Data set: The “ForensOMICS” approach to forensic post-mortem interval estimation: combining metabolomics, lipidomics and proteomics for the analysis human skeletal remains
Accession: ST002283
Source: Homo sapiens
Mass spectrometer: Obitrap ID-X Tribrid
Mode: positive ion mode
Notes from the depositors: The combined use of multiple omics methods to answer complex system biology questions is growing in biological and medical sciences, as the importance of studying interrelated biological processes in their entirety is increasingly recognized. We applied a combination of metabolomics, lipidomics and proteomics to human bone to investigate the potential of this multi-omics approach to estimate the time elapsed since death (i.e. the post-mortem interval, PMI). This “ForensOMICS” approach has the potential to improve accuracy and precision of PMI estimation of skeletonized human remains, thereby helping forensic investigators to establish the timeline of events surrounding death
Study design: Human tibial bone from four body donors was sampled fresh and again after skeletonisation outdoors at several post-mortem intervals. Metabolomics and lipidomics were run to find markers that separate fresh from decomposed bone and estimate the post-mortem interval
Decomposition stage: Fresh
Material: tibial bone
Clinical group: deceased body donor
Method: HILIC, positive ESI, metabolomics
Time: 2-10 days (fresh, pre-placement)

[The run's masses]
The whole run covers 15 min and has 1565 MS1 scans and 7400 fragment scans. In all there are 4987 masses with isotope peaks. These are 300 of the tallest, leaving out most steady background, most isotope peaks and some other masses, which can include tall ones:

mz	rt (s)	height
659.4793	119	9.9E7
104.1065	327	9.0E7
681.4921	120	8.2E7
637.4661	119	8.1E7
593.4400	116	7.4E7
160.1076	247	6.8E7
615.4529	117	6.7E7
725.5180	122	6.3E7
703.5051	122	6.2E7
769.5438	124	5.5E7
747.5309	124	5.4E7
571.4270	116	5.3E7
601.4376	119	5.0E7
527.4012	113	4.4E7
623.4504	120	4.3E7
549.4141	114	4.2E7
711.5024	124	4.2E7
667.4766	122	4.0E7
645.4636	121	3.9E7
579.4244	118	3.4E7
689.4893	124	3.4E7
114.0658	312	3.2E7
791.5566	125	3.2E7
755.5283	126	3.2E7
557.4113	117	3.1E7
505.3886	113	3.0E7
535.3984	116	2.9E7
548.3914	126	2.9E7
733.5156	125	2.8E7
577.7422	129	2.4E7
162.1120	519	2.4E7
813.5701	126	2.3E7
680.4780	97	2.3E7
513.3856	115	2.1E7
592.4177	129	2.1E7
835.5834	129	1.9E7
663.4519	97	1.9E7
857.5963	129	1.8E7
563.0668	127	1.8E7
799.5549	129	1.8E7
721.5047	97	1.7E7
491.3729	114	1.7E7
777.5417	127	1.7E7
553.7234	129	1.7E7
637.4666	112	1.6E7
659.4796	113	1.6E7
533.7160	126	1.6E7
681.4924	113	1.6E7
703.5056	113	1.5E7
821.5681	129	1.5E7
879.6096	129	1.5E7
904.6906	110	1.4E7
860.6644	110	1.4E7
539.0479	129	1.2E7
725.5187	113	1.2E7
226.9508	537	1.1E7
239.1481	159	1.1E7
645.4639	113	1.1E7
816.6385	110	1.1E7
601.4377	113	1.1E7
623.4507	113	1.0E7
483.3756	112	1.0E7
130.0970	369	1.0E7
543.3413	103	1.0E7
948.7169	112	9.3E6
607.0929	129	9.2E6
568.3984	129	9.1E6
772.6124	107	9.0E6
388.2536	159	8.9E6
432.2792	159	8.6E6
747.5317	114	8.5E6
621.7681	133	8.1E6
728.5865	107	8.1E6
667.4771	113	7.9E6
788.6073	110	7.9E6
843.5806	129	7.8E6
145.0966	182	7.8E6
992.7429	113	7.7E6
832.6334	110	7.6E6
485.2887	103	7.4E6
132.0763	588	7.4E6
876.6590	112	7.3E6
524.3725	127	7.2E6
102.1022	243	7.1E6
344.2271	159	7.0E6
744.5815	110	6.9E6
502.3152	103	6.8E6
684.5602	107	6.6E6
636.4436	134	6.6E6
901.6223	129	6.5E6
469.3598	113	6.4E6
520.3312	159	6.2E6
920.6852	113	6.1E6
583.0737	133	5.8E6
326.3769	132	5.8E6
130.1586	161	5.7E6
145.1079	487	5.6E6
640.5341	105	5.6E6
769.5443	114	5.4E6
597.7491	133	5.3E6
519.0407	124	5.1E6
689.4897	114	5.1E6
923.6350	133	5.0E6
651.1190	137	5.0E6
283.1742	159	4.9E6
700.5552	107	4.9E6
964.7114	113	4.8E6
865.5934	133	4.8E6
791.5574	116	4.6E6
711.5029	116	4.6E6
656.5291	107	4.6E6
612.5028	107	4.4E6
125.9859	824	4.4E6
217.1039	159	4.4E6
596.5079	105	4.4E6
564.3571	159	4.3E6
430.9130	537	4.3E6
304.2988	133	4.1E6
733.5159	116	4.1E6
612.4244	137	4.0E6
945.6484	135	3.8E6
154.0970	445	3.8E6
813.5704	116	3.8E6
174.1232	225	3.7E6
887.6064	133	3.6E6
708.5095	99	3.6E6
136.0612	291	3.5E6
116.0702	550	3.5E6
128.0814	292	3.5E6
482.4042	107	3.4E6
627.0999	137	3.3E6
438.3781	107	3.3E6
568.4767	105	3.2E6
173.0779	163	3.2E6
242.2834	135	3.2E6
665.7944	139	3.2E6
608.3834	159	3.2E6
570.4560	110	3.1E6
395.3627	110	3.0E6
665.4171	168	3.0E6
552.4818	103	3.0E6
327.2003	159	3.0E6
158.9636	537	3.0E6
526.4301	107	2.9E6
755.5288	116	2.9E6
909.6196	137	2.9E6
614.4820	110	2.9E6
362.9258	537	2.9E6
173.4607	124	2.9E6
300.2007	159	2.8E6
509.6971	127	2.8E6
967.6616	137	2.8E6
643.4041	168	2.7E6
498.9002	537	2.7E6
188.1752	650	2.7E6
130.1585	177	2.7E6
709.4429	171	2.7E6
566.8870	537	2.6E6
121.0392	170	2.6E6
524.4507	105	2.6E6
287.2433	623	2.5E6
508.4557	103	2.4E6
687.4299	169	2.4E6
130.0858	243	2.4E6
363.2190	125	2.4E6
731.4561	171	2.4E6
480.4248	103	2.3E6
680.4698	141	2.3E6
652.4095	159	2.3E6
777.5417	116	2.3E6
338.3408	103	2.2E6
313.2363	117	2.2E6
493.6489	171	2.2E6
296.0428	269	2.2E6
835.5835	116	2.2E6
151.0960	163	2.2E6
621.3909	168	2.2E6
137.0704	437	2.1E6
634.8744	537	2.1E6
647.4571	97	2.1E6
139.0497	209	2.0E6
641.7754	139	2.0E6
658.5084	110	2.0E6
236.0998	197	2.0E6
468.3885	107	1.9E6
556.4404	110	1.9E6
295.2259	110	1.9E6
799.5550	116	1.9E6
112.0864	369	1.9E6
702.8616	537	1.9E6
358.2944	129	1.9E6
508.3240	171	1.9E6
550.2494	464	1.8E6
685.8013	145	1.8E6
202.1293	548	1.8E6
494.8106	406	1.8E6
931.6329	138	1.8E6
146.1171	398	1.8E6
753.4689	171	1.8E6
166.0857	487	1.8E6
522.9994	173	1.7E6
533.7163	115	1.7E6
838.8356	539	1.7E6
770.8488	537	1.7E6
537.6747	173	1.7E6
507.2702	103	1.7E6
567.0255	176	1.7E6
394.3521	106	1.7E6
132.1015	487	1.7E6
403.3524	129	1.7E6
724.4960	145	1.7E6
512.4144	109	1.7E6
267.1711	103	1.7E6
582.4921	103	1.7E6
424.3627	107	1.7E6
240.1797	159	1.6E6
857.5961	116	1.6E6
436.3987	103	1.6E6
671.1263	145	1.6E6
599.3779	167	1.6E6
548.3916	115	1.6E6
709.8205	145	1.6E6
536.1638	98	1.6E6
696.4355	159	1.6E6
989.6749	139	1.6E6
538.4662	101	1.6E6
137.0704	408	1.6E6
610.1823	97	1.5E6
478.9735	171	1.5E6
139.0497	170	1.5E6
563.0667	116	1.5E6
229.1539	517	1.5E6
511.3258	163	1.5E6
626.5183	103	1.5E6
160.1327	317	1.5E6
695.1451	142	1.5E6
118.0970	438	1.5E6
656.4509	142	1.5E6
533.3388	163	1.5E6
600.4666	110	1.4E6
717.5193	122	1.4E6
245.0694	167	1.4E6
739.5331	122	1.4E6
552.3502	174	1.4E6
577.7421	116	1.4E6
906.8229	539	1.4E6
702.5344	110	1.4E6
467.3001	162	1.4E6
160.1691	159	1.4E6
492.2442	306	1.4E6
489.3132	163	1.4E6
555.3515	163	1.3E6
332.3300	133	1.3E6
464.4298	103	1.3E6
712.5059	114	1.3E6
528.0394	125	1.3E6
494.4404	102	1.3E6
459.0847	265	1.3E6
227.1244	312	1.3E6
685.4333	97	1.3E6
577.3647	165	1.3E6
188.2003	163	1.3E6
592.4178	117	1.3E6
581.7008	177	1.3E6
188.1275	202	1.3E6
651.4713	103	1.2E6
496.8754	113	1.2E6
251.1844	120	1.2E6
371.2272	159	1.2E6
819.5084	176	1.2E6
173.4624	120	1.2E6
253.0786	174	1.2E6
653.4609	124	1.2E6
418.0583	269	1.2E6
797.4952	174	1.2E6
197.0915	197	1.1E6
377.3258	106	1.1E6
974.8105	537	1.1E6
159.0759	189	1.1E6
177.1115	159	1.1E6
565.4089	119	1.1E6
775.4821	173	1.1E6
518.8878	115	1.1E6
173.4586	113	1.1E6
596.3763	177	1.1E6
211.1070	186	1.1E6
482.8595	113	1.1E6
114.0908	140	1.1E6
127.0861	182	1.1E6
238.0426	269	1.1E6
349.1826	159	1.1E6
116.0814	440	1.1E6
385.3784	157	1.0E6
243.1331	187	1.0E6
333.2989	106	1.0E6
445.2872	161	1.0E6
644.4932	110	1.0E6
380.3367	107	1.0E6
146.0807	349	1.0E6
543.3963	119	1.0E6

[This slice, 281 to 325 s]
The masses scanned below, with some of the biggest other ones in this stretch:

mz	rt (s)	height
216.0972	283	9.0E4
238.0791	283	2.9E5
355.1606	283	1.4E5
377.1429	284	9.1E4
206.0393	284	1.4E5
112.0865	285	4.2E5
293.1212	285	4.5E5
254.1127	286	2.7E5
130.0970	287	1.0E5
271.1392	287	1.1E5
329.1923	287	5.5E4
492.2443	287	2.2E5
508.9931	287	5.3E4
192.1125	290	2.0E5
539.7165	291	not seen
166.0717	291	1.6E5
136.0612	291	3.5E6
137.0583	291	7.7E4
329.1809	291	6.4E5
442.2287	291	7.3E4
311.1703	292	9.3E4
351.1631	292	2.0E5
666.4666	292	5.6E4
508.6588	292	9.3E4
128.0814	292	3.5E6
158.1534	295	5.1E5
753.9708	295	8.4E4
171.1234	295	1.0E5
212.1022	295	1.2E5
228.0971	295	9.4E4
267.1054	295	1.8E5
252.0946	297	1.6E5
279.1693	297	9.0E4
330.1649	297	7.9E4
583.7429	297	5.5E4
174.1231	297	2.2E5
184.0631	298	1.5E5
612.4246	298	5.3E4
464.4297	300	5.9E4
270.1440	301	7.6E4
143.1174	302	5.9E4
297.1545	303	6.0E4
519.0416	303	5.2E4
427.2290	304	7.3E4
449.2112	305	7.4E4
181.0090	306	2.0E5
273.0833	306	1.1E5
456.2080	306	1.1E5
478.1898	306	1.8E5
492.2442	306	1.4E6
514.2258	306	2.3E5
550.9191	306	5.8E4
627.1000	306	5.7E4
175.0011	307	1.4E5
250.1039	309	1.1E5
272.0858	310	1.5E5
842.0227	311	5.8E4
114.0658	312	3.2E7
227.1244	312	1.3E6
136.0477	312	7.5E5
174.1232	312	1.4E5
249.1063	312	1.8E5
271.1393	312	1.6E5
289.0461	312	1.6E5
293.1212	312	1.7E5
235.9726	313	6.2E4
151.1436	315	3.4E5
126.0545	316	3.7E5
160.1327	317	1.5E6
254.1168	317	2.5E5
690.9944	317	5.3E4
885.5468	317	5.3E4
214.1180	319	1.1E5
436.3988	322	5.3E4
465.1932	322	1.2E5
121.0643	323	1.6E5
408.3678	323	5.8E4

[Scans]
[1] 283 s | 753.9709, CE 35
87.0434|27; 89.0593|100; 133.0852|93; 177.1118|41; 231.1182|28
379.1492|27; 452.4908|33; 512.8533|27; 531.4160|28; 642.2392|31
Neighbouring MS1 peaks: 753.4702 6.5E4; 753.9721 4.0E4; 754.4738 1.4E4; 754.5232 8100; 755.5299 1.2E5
Not annotated. The spectrum may be mixed.

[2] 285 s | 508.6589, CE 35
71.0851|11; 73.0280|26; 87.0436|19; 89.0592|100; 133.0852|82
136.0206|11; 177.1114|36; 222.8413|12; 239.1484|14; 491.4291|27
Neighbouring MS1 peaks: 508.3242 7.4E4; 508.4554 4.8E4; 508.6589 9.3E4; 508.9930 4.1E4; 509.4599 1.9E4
Unassigned. The spectrum may be mixed.

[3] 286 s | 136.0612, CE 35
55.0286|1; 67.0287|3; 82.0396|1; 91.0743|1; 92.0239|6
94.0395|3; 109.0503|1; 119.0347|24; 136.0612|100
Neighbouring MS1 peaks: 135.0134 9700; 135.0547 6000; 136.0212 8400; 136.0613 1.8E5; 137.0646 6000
Putatively Adenine (C5H5N5, [M+H]+): Nc1ncnc2[nH]cnc12.
Annotated peaks:
136.0612: C5H6N5+ (precursor)
119.0347: C5H3N4+ (NH3 lost)
109.0503: C4H5N4+ (HCN lost)
94.0395: C4H4N3+ (CH2N2 lost)
92.0239: C4H2N3+ (CH4N2 lost)
82.0396: C3H4N3+ (C2H2N2 lost)
67.0287: C3H3N2+ (C2H3N3 lost)
55.0286: C2H3N2+ (C3H3N3 lost)

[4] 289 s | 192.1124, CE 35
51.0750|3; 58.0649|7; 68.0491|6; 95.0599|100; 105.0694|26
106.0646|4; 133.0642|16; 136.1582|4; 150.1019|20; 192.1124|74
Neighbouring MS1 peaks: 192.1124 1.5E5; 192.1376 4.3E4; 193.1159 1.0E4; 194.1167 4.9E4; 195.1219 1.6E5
Likely formula C10H13N3O ([M+H]+, ion C10H14N3O+). (p = 0.75).
Possible structures for C10H13N3O [M+H]+ (probability):
N-[2-(1H-imidazol-5-yl)ethyl]pent-4-ynamide, C#CCCC(=O)NCCc1cnc[nH]1, p=34%
3-[2-(1H-imidazol-5-yl)ethylamino]cyclopent-2-en-1-one, O=C1C=C(NCCc2cnc[nH]2)CC1, p=8%
not listed, p=58%
Annotated peaks:
192.1124: C10H14N3O+ (precursor)
150.1019: C8H12N3+ (C2H2O lost)
133.0642: C9H9O+ (CH5N3 lost)
105.0694: C8H9+ (C2H5N3O lost)
95.0599: C5H7N2+ (C5H7NO lost)
68.0491: C4H6N+
58.0649: C3H8N+

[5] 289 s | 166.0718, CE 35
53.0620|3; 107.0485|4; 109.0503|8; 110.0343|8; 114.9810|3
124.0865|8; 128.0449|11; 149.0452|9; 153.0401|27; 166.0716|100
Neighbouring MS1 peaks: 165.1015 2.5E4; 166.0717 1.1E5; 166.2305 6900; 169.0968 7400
Likely formula C6H7N5O ([M+H]+, ion C6H8N5O+).

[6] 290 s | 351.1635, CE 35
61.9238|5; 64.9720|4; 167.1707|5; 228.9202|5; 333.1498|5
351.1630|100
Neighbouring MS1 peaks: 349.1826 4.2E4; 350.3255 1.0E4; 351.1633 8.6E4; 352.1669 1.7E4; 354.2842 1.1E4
The ion is C14H24N4NaO5+. Another ion of the same compound would help confirm this.

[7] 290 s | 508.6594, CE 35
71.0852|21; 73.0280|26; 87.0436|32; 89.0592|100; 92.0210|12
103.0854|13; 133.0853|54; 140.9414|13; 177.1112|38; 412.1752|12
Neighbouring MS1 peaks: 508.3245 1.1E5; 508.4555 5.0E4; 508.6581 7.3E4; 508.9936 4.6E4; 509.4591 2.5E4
No confident match or formula. The spectrum may be mixed.

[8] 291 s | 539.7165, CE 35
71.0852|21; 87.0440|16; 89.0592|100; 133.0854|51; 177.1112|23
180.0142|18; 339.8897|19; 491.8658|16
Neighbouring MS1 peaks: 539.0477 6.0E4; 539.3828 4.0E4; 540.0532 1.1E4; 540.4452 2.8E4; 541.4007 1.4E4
Not annotated.

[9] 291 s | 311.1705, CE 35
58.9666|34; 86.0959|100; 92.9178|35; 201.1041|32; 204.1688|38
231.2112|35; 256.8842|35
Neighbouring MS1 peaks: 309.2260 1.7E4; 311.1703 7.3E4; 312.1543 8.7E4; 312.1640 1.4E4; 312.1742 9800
The ion is C14H23N4O4+. A better scan would help confirm this.

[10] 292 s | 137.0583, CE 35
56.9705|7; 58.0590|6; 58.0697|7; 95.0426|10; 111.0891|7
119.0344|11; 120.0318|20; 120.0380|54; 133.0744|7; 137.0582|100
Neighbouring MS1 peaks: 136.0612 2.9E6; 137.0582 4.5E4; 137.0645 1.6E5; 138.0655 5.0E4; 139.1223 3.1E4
Precursor loses NH3 to 120.0318. The spectrum may be mixed.

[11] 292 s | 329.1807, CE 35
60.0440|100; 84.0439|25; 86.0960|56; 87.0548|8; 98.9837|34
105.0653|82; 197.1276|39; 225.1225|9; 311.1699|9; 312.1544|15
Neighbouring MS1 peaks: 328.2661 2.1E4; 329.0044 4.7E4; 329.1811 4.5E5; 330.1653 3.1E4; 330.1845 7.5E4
Likely formula C14H24N4O5 ([M+H]+, ion C14H25N4O5+). (p = 0.96).
Possible structures for C14H24N4O5 [M+H]+ (probability):
CC(C)CC(NC(=O)C1CCC(=O)N1)C(=O)NC(CO)C(N)=O (in silico), p=15%
not listed, p=85%
Annotated peaks:
312.1544: C14H22N3O5+ (NH3 lost)
311.1699: C14H23N4O4+ (H2O lost)
225.1225: C11H17N2O3+
197.1276: C10H17N2O2+
105.0653: C3H9N2O2+
87.0548: C3H7N2O+
86.0960: C5H12N+
84.0439: C4H6NO+
60.0440: C2H6NO+

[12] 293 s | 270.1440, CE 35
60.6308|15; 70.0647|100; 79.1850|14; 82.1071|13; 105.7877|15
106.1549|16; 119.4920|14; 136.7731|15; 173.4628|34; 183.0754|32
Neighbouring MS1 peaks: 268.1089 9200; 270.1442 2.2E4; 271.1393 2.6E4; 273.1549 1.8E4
The ion is C12H20N3O4+. A better scan would help confirm this. Some main peaks are unassigned, so the spectrum may be mixed.

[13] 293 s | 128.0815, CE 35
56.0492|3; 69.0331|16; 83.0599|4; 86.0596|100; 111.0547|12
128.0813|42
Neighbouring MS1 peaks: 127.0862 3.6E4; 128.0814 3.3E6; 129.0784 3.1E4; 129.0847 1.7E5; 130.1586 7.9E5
The ion is C5H10N3O+. (p = 1.00).
Possible structures (probability):
4-guanidinobutanoic acid, NC(N)=NCCCC(=O)O as [M+H-H2O]+, p=7%
NC1=NCCCC(=O)N1 as [M+H]+ (in silico), p=4%
not listed, p=89%
Annotated peaks:
128.0813: C5H10N3O+ (precursor)
111.0547: C5H7N2O+ (NH3 lost)
86.0596: C4H8NO+ (CH2N2 lost)
83.0599: C4H7N2+ (CH3NO lost)
69.0331: C4H5O+ (CH5N3 lost)

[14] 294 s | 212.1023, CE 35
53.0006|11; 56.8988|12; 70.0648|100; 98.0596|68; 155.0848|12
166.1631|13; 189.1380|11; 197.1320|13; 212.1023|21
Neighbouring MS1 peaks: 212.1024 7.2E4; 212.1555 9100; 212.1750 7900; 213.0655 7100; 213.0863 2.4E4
Likely formula C9H13N3O3 ([M+H]+, ion C9H14N3O3+). A better scan would help confirm this. (p = 0.74).
Annotated peaks:
212.1023: C9H14N3O3+ (precursor)
98.0596: C5H8NO+
70.0648: C4H8N+

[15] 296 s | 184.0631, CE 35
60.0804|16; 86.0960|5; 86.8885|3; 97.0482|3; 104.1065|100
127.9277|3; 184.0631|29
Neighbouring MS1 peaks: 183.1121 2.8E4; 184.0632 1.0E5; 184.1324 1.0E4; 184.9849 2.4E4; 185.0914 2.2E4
The ion is C5H14NO4S+. (p = 1.00).
Annotated peaks:
184.0631: C5H14NO4S+ (precursor)
104.1065: C5H14NO+ (SO3 lost)
86.0960: C5H12N+ (H2O4S lost)
60.0804: C3H10N+

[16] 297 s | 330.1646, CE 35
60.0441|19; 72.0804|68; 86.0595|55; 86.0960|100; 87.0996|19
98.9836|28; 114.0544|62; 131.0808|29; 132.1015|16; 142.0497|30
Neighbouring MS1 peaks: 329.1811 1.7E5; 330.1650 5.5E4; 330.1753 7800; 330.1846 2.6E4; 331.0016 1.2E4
Likely formula C14H23N3O6 ([M+H]+, ion C14H24N3O6+). (p = 0.85).
Annotated peaks:
142.0497: C6H8NO3+
132.1015: C6H14NO2+
131.0808: C5H11N2O2+
114.0544: C5H8NO2+
86.0960: C5H12N+
86.0595: C4H8NO+
72.0804: C4H10N+
60.0441: C2H6NO+

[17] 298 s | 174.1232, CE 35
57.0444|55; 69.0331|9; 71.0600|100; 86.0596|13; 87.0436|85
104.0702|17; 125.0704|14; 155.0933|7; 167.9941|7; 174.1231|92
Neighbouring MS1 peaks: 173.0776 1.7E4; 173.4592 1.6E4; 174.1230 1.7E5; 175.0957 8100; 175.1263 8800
Likely formula C7H15N3O2 ([M+H]+, ion C7H16N3O2+). (p = 0.97).
Possible structures for C7H15N3O2 [M+H]+ (probability):
CN=C(NC)NCCCC(=O)O (in silico), p=21%
not listed, p=79%
Annotated peaks:
174.1231: C7H16N3O2+ (precursor)
125.0704: C6H9N2O+
104.0702: C4H10NO2+ (C3H6N2 lost)
87.0436: C4H7O2+ (C3H9N3 lost)
86.0596: C4H8NO+ (C3H8N2O lost)
71.0600: C3H7N2+
69.0331: C4H5O+
57.0444: C2H5N2+

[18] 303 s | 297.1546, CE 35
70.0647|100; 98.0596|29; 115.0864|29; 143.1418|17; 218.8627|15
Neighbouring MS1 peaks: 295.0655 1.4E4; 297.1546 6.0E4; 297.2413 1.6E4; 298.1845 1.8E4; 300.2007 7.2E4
Best ion formula, uncertain: C13H21N4O4+. (p = 0.54).
Annotated peaks:
143.1418: C9H19O+
115.0864: C5H11N2O+
98.0596: C5H8NO+
70.0647: C4H8N+

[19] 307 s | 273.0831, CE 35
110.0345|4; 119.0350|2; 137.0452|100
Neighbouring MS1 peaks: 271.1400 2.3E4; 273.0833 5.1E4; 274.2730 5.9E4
The ion is C10H9N8O2+. (p = 0.98).
Annotated peaks:
137.0452: C5H5N4O+
110.0345: C4H4N3O+

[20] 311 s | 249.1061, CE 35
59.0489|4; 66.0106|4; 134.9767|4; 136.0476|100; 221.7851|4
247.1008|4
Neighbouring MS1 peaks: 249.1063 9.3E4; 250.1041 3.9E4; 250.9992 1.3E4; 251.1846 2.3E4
The ion is C8H14N6NaO2+. Another ion of the same compound would help confirm this. (p = 0.97).
Annotated peaks:
136.0476: C4H7N3NaO+
59.0489: C3H7O+

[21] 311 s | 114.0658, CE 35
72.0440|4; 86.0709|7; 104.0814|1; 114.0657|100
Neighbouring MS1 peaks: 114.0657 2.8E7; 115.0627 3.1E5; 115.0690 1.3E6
The ion is C4H8N3O+. May be an in-source fragment. (p = 1.00).
Annotated peaks:
114.0657: C4H8N3O+ (precursor)
86.0709: C3H8N3+ (CO lost)
72.0440: C3H6NO+ (CH2N2 lost)

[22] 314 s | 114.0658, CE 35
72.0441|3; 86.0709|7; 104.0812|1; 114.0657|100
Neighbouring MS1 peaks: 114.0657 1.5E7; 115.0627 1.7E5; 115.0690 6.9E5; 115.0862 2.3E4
The ion is C4H8N3O+. May be an in-source fragment. (p = 1.00).
Annotated peaks:
114.0657: C4H8N3O+ (precursor)
86.0709: C3H8N3+ (CO lost)
72.0441: C3H6NO+ (CH2N2 lost)

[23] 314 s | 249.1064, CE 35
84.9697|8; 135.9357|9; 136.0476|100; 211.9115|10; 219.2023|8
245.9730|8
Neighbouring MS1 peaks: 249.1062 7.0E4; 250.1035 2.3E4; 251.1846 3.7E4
Elutes with scan 21, and the two masses fit one molecule, C4H7N3O, as [M+H]+ there and [2M+Na]+ here. So this ion is probably C8H14N6NaO2+.
Annotated peaks:
136.0476: C4H7N3NaO+

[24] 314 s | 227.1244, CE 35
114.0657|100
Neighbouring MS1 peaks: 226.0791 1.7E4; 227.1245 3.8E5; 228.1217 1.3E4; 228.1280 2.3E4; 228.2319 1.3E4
Elutes with scan 21, and together they fit one molecule, C4H7N3O, as [M+H]+ there and [2M+H]+ here. The ion is then C8H15N6O2+.
Annotated peaks:
114.0657: C4H8N3O+

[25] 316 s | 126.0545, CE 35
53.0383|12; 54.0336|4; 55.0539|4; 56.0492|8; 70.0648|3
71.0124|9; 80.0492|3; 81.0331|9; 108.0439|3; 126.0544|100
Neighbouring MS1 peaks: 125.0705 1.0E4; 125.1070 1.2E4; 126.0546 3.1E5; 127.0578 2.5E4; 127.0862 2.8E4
Likely formula C6H7NO2 ([M+H]+, ion C6H8NO2+). (p = 0.99).
Possible structures for C6H7NO2 [M+H]+ (probability):
2-methyl-4H-1,4-oxazepin-5-one, CC1=CNC(=O)C=CO1, p=6%
Cc1occc(=O)c1N (in silico), p=4%
Cc1c(N)occc1=O (in silico), p=3%
not listed, p=87%
Annotated peaks:
126.0544: C6H8NO2+ (precursor)
108.0439: C6H6NO+ (H2O lost)
81.0331: C5H5O+ (CH3NO lost)
80.0492: C5H6N+ (CH2O2 lost)
71.0124: C3H3O2+ (C3H5N lost)
70.0648: C4H8N+ (C2O2 lost)
56.0492: C3H6N+ (C3H2O2 lost)
55.0539: C4H7+ (C2HNO2 lost)
54.0336: C3H4N+ (C3H4O2 lost)
53.0383: C4H5+ (C2H3NO2 lost)

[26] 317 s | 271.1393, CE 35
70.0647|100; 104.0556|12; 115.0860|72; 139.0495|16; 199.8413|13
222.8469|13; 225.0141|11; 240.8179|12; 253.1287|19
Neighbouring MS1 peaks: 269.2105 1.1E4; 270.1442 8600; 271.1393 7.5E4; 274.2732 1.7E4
Likely formula C11H18N4O4 ([M+H]+, ion C11H19N4O4+). (p = 0.95).
Possible structures for C11H18N4O4 [M+H]+ (probability):
CC(=O)NCC(=O)NCC(=O)N1CCCC1C(N)=O (in silico), p=19%
not listed, p=81%
Annotated peaks:
253.1287: C11H17N4O3+ (H2O lost)
139.0495: C6H7N2O2+
115.0860: C5H11N2O+
70.0647: C4H8N+

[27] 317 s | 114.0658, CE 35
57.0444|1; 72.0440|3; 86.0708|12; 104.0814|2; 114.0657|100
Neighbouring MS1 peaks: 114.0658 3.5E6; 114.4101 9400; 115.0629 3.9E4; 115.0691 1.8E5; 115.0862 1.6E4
The ion is C4H8N3O+. May be an in-source fragment. (p = 1.00).
Annotated peaks:
114.0657: C4H8N3O+ (precursor)
86.0708: C3H8N3+ (CO lost)
72.0440: C3H6NO+ (CH2N2 lost)
57.0444: C2H5N2+ (C2H3NO lost)

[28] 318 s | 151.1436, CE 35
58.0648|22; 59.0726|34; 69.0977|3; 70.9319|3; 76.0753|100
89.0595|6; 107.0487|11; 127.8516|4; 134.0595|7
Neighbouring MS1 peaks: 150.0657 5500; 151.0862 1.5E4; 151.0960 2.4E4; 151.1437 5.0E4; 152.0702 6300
The ion is C6H19N2O2+. (p = 1.00). Class: Organonitrogen compounds.
Annotated peaks:
76.0753: C3H10NO+ (C3H9NO lost)
58.0648: C3H8N+

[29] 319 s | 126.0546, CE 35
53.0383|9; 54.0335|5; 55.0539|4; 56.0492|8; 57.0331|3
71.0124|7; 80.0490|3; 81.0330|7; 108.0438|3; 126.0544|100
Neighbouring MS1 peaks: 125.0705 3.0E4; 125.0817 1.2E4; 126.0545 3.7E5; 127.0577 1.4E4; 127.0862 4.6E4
Likely formula C6H7NO2 ([M+H]+, ion C6H8NO2+). (p = 0.99).
Possible structures for C6H7NO2 [M+H]+ (probability):
2-methyl-4H-1,4-oxazepin-5-one, CC1=CNC(=O)C=CO1, p=6%
Cc1occc(=O)c1N (in silico), p=4%
Cc1c(N)occc1=O (in silico), p=3%
not listed, p=87%
Annotated peaks:
126.0544: C6H8NO2+ (precursor)
108.0438: C6H6NO+ (H2O lost)
81.0330: C5H5O+ (CH3NO lost)
80.0490: C5H6N+ (CH2O2 lost)
71.0124: C3H3O2+ (C3H5N lost)
57.0331: C3H5O+ (C3H3NO lost)
56.0492: C3H6N+ (C3H2O2 lost)
55.0539: C4H7+ (C2HNO2 lost)
54.0335: C3H4N+ (C3H4O2 lost)
53.0383: C4H5+ (C2H3NO2 lost)

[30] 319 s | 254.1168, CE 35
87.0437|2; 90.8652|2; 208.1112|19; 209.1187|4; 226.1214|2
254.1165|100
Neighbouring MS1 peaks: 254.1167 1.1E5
The ion is C16H16NO2+. (p = 0.98).
Annotated peaks:
254.1165: C16H16NO2+ (precursor)
226.1214: C15H16NO+ (CO lost)
209.1187: C15H15N+•
208.1112: C15H14N+ (CH2O2 lost)
87.0437: C4H7O2+

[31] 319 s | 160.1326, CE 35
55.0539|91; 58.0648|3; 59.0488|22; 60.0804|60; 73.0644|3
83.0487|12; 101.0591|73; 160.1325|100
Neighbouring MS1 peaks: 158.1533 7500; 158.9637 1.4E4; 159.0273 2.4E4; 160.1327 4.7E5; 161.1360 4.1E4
The ion is C8H18NO2+. (p = 1.00).
Annotated peaks:
160.1325: C8H18NO2+ (precursor)
101.0591: C5H9O2+ (C3H9N lost)
83.0487: C5H7O+
60.0804: C3H10N+
59.0488: C3H7O+
55.0539: C4H7+

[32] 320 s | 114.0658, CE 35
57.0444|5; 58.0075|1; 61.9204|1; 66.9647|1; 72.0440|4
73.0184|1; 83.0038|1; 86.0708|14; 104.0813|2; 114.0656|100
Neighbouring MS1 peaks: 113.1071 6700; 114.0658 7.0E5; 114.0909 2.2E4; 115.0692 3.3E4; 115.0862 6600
Likely formula C4H7N3O ([M+H]+, ion C4H8N3O+). (p = 0.94).
Possible structures for C4H7N3O [M+H]+ (probability):
2-amino-3-methylimidazol-4-ol, Cn1c(O)cnc1N, p=12%
Creatinine, CN1CC(=O)NC1=N, p=5%
not listed, p=83%
Annotated peaks:
114.0656: C4H8N3O+ (precursor)
86.0708: C3H8N3+ (CO lost)
72.0440: C3H6NO+ (CH2N2 lost)
57.0444: C2H5N2+ (C2H3NO lost)

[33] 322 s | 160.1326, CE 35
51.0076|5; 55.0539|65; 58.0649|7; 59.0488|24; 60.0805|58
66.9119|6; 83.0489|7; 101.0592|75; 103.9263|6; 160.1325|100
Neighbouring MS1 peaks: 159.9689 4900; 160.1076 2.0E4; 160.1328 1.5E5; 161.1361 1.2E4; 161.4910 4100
The ion is C8H18NO2+. (p = 1.00).
Annotated peaks:
160.1325: C8H18NO2+ (precursor)
101.0592: C5H9O2+ (C3H9N lost)
83.0489: C5H7O+
60.0805: C3H10N+
59.0488: C3H7O+
58.0649: C3H8N+
55.0539: C4H7+

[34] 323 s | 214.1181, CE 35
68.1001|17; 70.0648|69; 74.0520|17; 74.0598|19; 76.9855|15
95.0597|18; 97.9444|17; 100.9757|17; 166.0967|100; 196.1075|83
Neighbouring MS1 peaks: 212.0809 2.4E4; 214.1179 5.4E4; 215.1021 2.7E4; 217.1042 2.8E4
Likely formula C9H15N3O3 ([M+H]+, ion C9H16N3O3+). (p = 0.71).
Annotated peaks:
196.1075: C9H14N3O2+ (H2O lost)
166.0967: C8H12N3O+ (CH4O2 lost)
95.0597: C5H7N2+
74.0598: C3H8NO+
70.0648: C4H8N+

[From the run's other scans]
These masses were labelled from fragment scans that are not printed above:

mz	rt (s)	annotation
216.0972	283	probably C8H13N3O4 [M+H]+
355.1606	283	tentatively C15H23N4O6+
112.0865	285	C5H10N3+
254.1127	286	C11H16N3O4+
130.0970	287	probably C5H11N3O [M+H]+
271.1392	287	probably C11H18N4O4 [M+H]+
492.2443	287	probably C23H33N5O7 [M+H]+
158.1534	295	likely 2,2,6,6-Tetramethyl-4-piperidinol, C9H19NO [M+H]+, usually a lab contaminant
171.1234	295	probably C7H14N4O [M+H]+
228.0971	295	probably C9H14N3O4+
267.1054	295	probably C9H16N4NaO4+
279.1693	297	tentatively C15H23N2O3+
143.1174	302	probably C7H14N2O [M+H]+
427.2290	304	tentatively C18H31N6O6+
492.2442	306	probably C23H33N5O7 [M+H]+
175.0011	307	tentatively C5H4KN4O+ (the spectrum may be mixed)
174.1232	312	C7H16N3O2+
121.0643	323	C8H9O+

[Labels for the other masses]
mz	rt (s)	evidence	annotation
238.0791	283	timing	probably [M+Na]+ of the molecule that gives 216.0972 (C8H13N3O4)
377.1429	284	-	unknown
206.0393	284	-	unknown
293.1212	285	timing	probably [M+Na]+ of the molecule that gives 271.1392 (C11H18N4O4)
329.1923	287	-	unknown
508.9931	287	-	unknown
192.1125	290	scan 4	probably C10H13N3O [M+H]+
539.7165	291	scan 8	unknown
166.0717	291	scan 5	probably C6H7N5O [M+H]+
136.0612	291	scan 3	putatively Adenine, C5H5N5 [M+H]+
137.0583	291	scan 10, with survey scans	probably an isotope peak of 136.0612
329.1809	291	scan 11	probably C14H24N4O5 [M+H]+
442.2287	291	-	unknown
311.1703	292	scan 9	probably C14H23N4O4+
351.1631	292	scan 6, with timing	probably [M+Na]+ of the molecule that gives 329.1809 (C14H24N4O5)
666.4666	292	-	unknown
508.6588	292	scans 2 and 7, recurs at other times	unknown (perhaps background, or a peak's tail)
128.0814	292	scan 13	C5H10N3O+
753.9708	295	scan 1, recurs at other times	unknown (perhaps background, or a peak's tail)
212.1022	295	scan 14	probably C9H13N3O3 [M+H]+
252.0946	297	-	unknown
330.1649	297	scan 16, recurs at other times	probably C14H23N3O6 [M+H]+ (perhaps background, or a peak's tail)
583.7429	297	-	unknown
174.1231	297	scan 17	probably C7H15N3O2 [M+H]+
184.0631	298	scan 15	C5H14NO4S+
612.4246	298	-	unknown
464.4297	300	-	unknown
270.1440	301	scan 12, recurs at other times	probably C12H20N3O4+ (the spectrum may be mixed) (perhaps background, or a peak's tail)
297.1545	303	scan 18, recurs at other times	tentatively C13H21N4O4+ (perhaps background, or a peak's tail)
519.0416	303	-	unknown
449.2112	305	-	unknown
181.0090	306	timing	probably [M+2Na-H]+ of the molecule that gives 175.0011 (tentatively C5H4N4O)
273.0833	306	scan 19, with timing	probably [2M+H]+ of the molecule that gives 175.0011 (tentatively C5H4N4O)
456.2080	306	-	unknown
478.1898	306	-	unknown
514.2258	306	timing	probably [M+Na]+ of the molecule that gives 492.2442 (C23H33N5O7)
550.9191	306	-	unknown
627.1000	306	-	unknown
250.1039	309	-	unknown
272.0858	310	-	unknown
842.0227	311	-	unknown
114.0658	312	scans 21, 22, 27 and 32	probably C4H7N3O [M+H]+
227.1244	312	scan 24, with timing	probably [2M+H]+ of the molecule that gives 114.0658 (C4H7N3O)
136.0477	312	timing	probably [M+Na]+ of the molecule that gives 114.0658 (C4H7N3O)
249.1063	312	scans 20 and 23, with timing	probably [2M+Na]+ of the molecule that gives 114.0658 (C4H7N3O)
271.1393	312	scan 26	probably C11H18N4O4 [M+H]+
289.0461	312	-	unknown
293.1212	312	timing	probably [M+Na]+ of the molecule that gives 271.1393 (C11H18N4O4)
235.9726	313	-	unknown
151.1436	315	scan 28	C6H19N2O2+
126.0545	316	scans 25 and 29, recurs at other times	probably C6H7NO2 [M+H]+ (perhaps background, or a peak's tail)
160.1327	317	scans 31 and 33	C8H18NO2+
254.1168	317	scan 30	C16H16NO2+
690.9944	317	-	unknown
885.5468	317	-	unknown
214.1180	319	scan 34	probably C9H15N3O3 [M+H]+
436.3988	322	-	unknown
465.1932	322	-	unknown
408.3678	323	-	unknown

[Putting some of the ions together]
- At 283 s, 2 masses probably come from one molecule, C8H13N3O4: 216.0972 [M+H]+ and 238.0791 [M+Na]+.
- At 287 s, 2 masses probably come from one molecule, C11H18N4O4: 271.1392 [M+H]+ and 293.1212 [M+Na]+.
- At 291 s, 2 masses probably come from one molecule, C14H24N4O5: 329.1809 [M+H]+ and 351.1631 [M+Na]+.
- At 306 s, 2 masses probably come from one molecule, C23H33N5O7: 492.2442 [M+H]+ and 514.2258 [M+Na]+.
- At 307 s, 3 masses probably come from one molecule, C5H4N4O: 175.0011 [M+K]+, 181.0090 [M+2Na-H]+ and 273.0833 [2M+H]+.
- At 312 s, 4 masses probably come from one molecule, C4H7N3O: 114.0658 [M+H]+, 136.0477 [M+Na]+, 227.1244 [2M+H]+ and 249.1063 [2M+Na]+.
- At 312 s, 2 masses probably come from one molecule, C11H18N4O4: 271.1393 [M+H]+ and 293.1212 [M+Na]+.